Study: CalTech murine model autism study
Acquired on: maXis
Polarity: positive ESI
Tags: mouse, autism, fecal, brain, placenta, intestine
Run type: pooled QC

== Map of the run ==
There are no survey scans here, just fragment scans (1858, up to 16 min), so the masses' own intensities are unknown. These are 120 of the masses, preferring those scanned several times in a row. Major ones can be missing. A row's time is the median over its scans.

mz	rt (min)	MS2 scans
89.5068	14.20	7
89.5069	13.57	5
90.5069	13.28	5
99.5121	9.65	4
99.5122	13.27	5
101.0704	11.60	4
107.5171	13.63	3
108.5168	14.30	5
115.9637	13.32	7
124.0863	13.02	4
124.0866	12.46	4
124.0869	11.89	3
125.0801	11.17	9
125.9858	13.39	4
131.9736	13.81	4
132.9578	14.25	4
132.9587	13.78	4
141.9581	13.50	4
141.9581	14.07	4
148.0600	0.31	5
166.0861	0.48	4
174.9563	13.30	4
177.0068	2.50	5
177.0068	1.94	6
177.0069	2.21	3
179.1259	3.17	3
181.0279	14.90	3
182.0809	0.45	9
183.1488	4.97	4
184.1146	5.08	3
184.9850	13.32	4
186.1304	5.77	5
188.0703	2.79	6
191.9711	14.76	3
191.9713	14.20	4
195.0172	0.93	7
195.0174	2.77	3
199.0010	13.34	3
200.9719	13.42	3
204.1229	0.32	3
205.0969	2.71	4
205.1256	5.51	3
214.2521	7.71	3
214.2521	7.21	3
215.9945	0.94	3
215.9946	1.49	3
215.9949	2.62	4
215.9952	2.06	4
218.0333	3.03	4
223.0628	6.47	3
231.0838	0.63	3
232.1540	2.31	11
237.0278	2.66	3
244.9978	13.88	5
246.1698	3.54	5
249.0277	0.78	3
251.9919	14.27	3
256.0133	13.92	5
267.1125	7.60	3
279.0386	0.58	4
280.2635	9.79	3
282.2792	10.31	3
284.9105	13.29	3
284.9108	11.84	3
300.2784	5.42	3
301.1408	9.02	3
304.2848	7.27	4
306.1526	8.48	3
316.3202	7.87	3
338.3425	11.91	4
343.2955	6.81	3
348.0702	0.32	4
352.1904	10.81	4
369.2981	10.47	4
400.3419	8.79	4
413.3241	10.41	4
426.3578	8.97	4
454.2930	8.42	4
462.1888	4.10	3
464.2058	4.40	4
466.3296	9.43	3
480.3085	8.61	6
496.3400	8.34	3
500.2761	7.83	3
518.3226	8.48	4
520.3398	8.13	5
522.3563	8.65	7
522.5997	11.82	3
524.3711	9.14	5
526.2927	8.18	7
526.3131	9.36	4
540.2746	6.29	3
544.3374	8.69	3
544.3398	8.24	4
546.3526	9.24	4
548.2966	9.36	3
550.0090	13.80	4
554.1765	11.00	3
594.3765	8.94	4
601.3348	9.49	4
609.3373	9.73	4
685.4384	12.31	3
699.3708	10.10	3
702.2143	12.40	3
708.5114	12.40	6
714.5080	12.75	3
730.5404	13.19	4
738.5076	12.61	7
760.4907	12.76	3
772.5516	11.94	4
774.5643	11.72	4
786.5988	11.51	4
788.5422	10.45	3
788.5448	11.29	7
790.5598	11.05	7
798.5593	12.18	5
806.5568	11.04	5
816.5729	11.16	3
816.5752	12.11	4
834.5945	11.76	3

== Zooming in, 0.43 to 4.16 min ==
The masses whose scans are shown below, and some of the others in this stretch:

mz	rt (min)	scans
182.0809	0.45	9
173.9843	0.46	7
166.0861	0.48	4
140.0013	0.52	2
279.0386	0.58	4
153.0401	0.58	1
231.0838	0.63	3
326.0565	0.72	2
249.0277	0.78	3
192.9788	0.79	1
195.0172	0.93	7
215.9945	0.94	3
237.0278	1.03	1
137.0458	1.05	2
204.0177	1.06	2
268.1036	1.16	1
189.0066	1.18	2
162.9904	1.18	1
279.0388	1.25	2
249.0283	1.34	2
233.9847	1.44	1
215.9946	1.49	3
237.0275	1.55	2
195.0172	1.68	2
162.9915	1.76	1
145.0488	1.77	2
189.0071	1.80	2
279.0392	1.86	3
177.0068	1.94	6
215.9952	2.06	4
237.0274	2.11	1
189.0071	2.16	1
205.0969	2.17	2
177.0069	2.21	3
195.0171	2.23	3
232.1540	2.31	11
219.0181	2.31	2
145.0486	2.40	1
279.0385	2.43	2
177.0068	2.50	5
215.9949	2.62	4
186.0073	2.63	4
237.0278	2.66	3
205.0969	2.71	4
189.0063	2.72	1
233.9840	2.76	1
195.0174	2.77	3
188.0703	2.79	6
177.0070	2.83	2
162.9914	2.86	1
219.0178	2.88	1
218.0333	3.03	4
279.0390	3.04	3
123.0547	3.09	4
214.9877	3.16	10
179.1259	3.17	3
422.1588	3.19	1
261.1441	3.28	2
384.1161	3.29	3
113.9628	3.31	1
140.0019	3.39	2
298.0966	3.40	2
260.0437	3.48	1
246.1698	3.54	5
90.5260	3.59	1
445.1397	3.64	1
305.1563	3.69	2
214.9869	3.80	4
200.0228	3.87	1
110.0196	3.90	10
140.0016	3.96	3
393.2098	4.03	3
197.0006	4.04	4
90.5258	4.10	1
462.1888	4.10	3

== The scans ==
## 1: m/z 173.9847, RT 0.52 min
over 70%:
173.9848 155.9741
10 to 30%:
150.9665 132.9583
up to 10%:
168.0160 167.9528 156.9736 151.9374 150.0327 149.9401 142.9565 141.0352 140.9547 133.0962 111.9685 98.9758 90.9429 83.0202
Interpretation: Likely inorganic or metal-containing ion.

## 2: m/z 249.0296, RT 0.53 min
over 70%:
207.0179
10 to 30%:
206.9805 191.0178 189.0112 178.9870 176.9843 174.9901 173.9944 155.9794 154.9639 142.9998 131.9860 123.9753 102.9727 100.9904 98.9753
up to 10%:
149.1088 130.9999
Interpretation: Neutral losses: C2H2O to 207.0179, C6H10O4 to 102.9727. Formula: undetermined. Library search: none.

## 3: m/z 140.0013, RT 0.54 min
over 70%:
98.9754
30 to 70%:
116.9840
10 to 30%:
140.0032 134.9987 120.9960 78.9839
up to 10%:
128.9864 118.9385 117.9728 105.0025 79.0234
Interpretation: Likely inorganic or metal-containing ion.

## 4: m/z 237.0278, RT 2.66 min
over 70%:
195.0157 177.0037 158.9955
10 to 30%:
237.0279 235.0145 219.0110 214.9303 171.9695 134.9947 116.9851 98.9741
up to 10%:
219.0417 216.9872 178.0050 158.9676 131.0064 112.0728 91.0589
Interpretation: Likely metal adduct ion. A better scan would help confirm this.

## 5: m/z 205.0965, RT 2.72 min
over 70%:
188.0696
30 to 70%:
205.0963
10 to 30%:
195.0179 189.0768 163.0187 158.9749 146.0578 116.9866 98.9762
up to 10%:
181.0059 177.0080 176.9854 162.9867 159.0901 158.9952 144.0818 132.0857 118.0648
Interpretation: Likely Tryptophan, NC(Cc1c[nH]c2ccccc12)C(=O)O (C11H12N2O2, [M+H]+).

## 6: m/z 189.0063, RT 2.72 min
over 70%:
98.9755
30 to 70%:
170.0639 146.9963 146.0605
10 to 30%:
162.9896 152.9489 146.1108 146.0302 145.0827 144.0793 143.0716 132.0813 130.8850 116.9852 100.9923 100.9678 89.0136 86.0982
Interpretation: Best ion formula, uncertain: C6H6ClN2O3+. A better scan would help confirm this.

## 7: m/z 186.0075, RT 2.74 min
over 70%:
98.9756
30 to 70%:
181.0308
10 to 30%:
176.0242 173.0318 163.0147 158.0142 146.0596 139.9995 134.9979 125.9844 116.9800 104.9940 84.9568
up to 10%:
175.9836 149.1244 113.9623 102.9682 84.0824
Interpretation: Likely calcium adduct ion: CaC6H7N2ONa+.

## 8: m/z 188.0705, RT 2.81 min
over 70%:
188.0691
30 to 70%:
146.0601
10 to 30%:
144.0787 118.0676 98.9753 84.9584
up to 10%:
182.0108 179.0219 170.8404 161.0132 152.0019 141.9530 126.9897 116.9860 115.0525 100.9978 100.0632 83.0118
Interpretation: Elutes with scan 5, and together they fit one molecule, C11H12N2O2, as [M+H]+ there and [M+H-NH3]+ here. The ion is then C11H10NO2+.

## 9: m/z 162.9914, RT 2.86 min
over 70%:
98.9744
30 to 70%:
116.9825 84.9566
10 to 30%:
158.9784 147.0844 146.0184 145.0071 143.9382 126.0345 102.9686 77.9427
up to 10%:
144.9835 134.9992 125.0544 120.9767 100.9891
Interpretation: Likely inorganic or metal-containing ion.

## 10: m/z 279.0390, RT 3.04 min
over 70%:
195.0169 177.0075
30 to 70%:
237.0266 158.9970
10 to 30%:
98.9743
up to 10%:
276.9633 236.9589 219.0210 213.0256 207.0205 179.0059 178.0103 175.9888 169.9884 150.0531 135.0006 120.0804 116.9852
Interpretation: Neutral losses: C2H2O to 237.0266, C6H12O6 to 98.9743. Formula: undetermined. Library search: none.

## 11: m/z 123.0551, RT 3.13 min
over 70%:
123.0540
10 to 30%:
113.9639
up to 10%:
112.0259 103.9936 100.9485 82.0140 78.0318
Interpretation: Best ion formula, uncertain: C6H7N2O+.

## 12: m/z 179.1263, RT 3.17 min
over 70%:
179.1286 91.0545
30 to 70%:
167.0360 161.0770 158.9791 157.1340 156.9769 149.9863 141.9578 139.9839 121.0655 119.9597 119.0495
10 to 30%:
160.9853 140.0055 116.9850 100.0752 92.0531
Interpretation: Formula: undetermined. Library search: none.

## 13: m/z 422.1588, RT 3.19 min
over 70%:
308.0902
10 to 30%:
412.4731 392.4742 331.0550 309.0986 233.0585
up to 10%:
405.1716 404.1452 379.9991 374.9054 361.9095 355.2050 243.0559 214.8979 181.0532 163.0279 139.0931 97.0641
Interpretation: Ranked ion formulas (unconfirmed): C16H28N3O8S+ 0.16. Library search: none.

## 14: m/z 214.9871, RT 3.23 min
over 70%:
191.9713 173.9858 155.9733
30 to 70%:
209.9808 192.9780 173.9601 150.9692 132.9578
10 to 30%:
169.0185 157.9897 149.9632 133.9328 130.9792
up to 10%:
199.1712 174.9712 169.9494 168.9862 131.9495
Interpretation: Likely inorganic or metal-containing ion. A better scan would help confirm this.

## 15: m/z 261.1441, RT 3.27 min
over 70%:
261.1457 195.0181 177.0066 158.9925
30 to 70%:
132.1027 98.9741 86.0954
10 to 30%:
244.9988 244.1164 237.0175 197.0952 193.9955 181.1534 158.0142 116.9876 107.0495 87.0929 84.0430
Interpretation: Composition C11H21N2O5+; not identified further. A better scan would help confirm this. Some main peaks are unassigned, so the spectrum may be mixed.

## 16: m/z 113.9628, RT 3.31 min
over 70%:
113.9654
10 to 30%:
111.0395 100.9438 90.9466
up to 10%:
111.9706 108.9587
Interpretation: Likely iron adduct ion: FeC2H4NO+. A better scan would help confirm this.

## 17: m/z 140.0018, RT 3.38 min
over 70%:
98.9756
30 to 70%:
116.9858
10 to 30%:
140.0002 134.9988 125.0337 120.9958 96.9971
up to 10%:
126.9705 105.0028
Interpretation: Likely inorganic or metal-containing ion.

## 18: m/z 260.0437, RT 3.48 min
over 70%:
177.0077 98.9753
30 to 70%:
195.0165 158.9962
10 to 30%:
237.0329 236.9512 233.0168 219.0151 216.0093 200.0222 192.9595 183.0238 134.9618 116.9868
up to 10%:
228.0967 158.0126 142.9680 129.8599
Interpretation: Neutral losses: C2H4O2 to 200.0222. Ranked ion formulas (unconfirmed): C6H16NO6P2+ 0.17. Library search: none.

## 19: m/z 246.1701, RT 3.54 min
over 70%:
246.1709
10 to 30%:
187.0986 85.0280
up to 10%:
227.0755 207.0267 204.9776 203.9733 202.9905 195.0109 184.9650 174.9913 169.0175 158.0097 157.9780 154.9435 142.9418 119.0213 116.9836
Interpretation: Best ion formula, uncertain: C12H24NO4+.

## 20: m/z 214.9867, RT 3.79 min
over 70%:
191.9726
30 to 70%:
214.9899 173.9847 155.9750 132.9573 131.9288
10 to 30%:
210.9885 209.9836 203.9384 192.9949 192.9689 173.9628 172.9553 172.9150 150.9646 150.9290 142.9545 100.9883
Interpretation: Likely inorganic or metal-containing ion. A better scan would help confirm this.

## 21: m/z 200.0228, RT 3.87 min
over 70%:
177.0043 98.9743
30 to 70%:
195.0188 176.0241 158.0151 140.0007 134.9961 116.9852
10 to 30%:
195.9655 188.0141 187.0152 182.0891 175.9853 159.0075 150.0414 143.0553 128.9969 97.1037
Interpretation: Likely calcium adduct ion: CaC6H10NO4+.

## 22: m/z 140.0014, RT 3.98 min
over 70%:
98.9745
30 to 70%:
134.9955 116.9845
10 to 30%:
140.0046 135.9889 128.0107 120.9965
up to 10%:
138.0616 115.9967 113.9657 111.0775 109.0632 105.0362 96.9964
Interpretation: Likely inorganic or metal-containing ion.

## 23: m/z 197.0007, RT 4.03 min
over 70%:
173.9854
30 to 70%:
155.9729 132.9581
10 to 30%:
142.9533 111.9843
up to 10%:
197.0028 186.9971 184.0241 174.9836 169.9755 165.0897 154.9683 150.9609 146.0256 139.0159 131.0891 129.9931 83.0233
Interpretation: Likely inorganic or metal-containing ion.

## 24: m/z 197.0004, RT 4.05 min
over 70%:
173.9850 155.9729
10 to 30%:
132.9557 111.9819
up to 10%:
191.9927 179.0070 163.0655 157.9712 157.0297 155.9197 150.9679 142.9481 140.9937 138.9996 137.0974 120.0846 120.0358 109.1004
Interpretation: Likely inorganic or metal-containing ion.

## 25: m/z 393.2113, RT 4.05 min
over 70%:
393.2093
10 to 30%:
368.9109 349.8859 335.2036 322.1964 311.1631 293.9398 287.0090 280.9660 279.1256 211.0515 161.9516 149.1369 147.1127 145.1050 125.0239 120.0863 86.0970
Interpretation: Formula: undetermined. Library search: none.

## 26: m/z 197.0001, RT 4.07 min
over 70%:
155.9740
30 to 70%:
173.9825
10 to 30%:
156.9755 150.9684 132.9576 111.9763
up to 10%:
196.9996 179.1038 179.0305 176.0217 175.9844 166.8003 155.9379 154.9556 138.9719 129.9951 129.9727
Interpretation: Likely inorganic or metal-containing ion.

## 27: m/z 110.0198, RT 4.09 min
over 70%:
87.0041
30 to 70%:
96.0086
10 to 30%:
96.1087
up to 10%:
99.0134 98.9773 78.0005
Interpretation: Likely inorganic or metal-containing ion.

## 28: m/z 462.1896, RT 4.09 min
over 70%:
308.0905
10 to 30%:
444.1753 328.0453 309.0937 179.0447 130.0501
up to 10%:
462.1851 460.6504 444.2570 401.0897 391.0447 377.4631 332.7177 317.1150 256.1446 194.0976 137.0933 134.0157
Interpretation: Best ion formula, uncertain: C19H32N3O8S+. A better scan would help confirm this.
Peak formulas, by exact mass: 462.1851 precursor; 444.1753 C19H30N3O7S+ loss of H2O; 308.0905 C10H18N3O6S+; 194.0976 C14H12N+; 179.0447 C8H7N2O3+; 130.0501 C5H8NO3+

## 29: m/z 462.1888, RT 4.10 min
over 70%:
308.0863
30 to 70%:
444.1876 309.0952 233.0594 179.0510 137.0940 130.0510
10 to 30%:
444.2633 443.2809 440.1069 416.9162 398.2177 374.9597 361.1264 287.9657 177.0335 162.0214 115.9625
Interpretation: Best ion formula, uncertain: C19H32N3O8S+. A better scan would help confirm this.

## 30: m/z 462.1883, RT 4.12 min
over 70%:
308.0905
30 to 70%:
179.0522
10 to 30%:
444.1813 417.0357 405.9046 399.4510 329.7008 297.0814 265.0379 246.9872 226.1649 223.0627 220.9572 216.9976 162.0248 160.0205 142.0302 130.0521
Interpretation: Best ion formula, uncertain: C19H32N3O8S+. A better scan would help confirm this.
Peak formulas, by exact mass: 444.1813 C19H30N3O7S+ loss of H2O; 308.0905 C10H18N3O6S+; 265.0379 C9H13O7S+; 223.0627 C8H15O5S+; 216.9976 C7H5O8+; 179.0522 C10H11OS+; 160.0205 C9H6NS+

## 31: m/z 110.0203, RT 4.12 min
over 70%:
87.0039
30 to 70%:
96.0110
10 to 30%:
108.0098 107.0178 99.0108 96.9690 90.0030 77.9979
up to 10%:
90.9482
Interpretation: Likely inorganic or metal-containing ion. A better scan would help confirm this.

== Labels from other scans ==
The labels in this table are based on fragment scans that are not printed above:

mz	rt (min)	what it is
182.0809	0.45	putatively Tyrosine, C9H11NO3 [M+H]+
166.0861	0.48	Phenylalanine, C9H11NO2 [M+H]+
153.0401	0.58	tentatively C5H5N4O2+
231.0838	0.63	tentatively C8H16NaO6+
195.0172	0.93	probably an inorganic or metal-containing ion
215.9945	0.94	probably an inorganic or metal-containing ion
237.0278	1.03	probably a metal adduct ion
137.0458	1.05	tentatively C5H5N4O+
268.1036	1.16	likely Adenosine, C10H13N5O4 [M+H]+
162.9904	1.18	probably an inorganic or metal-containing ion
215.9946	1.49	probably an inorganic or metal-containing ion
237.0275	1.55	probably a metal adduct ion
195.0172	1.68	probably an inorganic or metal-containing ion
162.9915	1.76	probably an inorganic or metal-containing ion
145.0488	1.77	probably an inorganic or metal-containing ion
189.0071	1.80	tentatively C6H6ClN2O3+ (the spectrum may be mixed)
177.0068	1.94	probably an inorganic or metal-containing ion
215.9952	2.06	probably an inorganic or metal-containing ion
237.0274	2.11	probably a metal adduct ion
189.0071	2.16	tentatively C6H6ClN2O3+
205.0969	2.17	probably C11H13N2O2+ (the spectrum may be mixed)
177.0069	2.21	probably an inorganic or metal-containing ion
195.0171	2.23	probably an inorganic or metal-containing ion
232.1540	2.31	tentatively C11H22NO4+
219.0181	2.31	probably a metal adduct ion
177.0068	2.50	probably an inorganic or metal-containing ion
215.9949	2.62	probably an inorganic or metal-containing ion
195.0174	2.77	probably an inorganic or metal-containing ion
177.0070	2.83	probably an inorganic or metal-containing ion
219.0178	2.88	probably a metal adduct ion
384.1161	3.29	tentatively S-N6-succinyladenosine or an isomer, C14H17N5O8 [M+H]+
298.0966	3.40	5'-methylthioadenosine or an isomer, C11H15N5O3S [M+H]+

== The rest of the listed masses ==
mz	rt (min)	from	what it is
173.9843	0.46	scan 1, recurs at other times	probably an inorganic or metal-containing ion (perhaps background, or a peak's tail)
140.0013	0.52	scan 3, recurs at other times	probably an inorganic or metal-containing ion (perhaps background, or a peak's tail)
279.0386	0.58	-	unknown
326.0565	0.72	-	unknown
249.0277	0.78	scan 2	unknown
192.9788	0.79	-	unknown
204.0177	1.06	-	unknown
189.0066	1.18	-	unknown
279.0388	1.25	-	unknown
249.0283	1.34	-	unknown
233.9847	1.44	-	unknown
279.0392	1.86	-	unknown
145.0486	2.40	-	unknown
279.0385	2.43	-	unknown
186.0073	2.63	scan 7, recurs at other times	probably a calcium adduct ion (perhaps background, or a peak's tail)
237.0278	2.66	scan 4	probably a metal adduct ion
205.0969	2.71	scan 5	likely Tryptophan, C11H12N2O2 [M+H]+
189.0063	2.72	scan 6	tentatively C6H6ClN2O3+
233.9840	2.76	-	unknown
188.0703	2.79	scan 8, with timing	probably [M+H-NH3]+ of the molecule that gives 205.0969 (likely Tryptophan)
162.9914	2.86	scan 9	probably an inorganic or metal-containing ion
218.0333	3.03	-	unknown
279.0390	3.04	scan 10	unknown
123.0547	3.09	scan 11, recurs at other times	tentatively C6H7N2O+ (perhaps background, or a peak's tail)
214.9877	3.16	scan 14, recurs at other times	probably an inorganic or metal-containing ion (perhaps background, or a peak's tail)
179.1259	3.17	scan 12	unknown
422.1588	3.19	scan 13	unknown
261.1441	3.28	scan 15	probably C11H21N2O5+ (the spectrum may be mixed)
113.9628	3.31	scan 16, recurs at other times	probably an iron adduct ion (perhaps background, or a peak's tail)
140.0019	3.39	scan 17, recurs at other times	probably an inorganic or metal-containing ion (perhaps background, or a peak's tail)
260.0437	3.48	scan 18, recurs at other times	unknown (perhaps background, or a peak's tail)
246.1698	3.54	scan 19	tentatively C12H24NO4+
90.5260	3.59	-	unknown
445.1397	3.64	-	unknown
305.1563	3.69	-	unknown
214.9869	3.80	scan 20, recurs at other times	probably an inorganic or metal-containing ion (perhaps background, or a peak's tail)
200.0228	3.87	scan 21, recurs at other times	probably a calcium adduct ion (perhaps background, or a peak's tail)
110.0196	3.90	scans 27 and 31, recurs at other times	probably an inorganic or metal-containing ion (perhaps background, or a peak's tail)
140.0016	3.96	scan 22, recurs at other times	probably an inorganic or metal-containing ion (perhaps background, or a peak's tail)
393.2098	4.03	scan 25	unknown
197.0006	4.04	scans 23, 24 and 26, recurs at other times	probably an inorganic or metal-containing ion (perhaps background, or a peak's tail)
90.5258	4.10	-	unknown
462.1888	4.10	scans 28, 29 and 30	tentatively C19H32N3O8S+

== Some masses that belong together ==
- At 2.71 min, 2 masses probably come from one molecule, likely Tryptophan (C11H12N2O2): 205.0969 [M+H]+ and 188.0703 [M+H-NH3]+.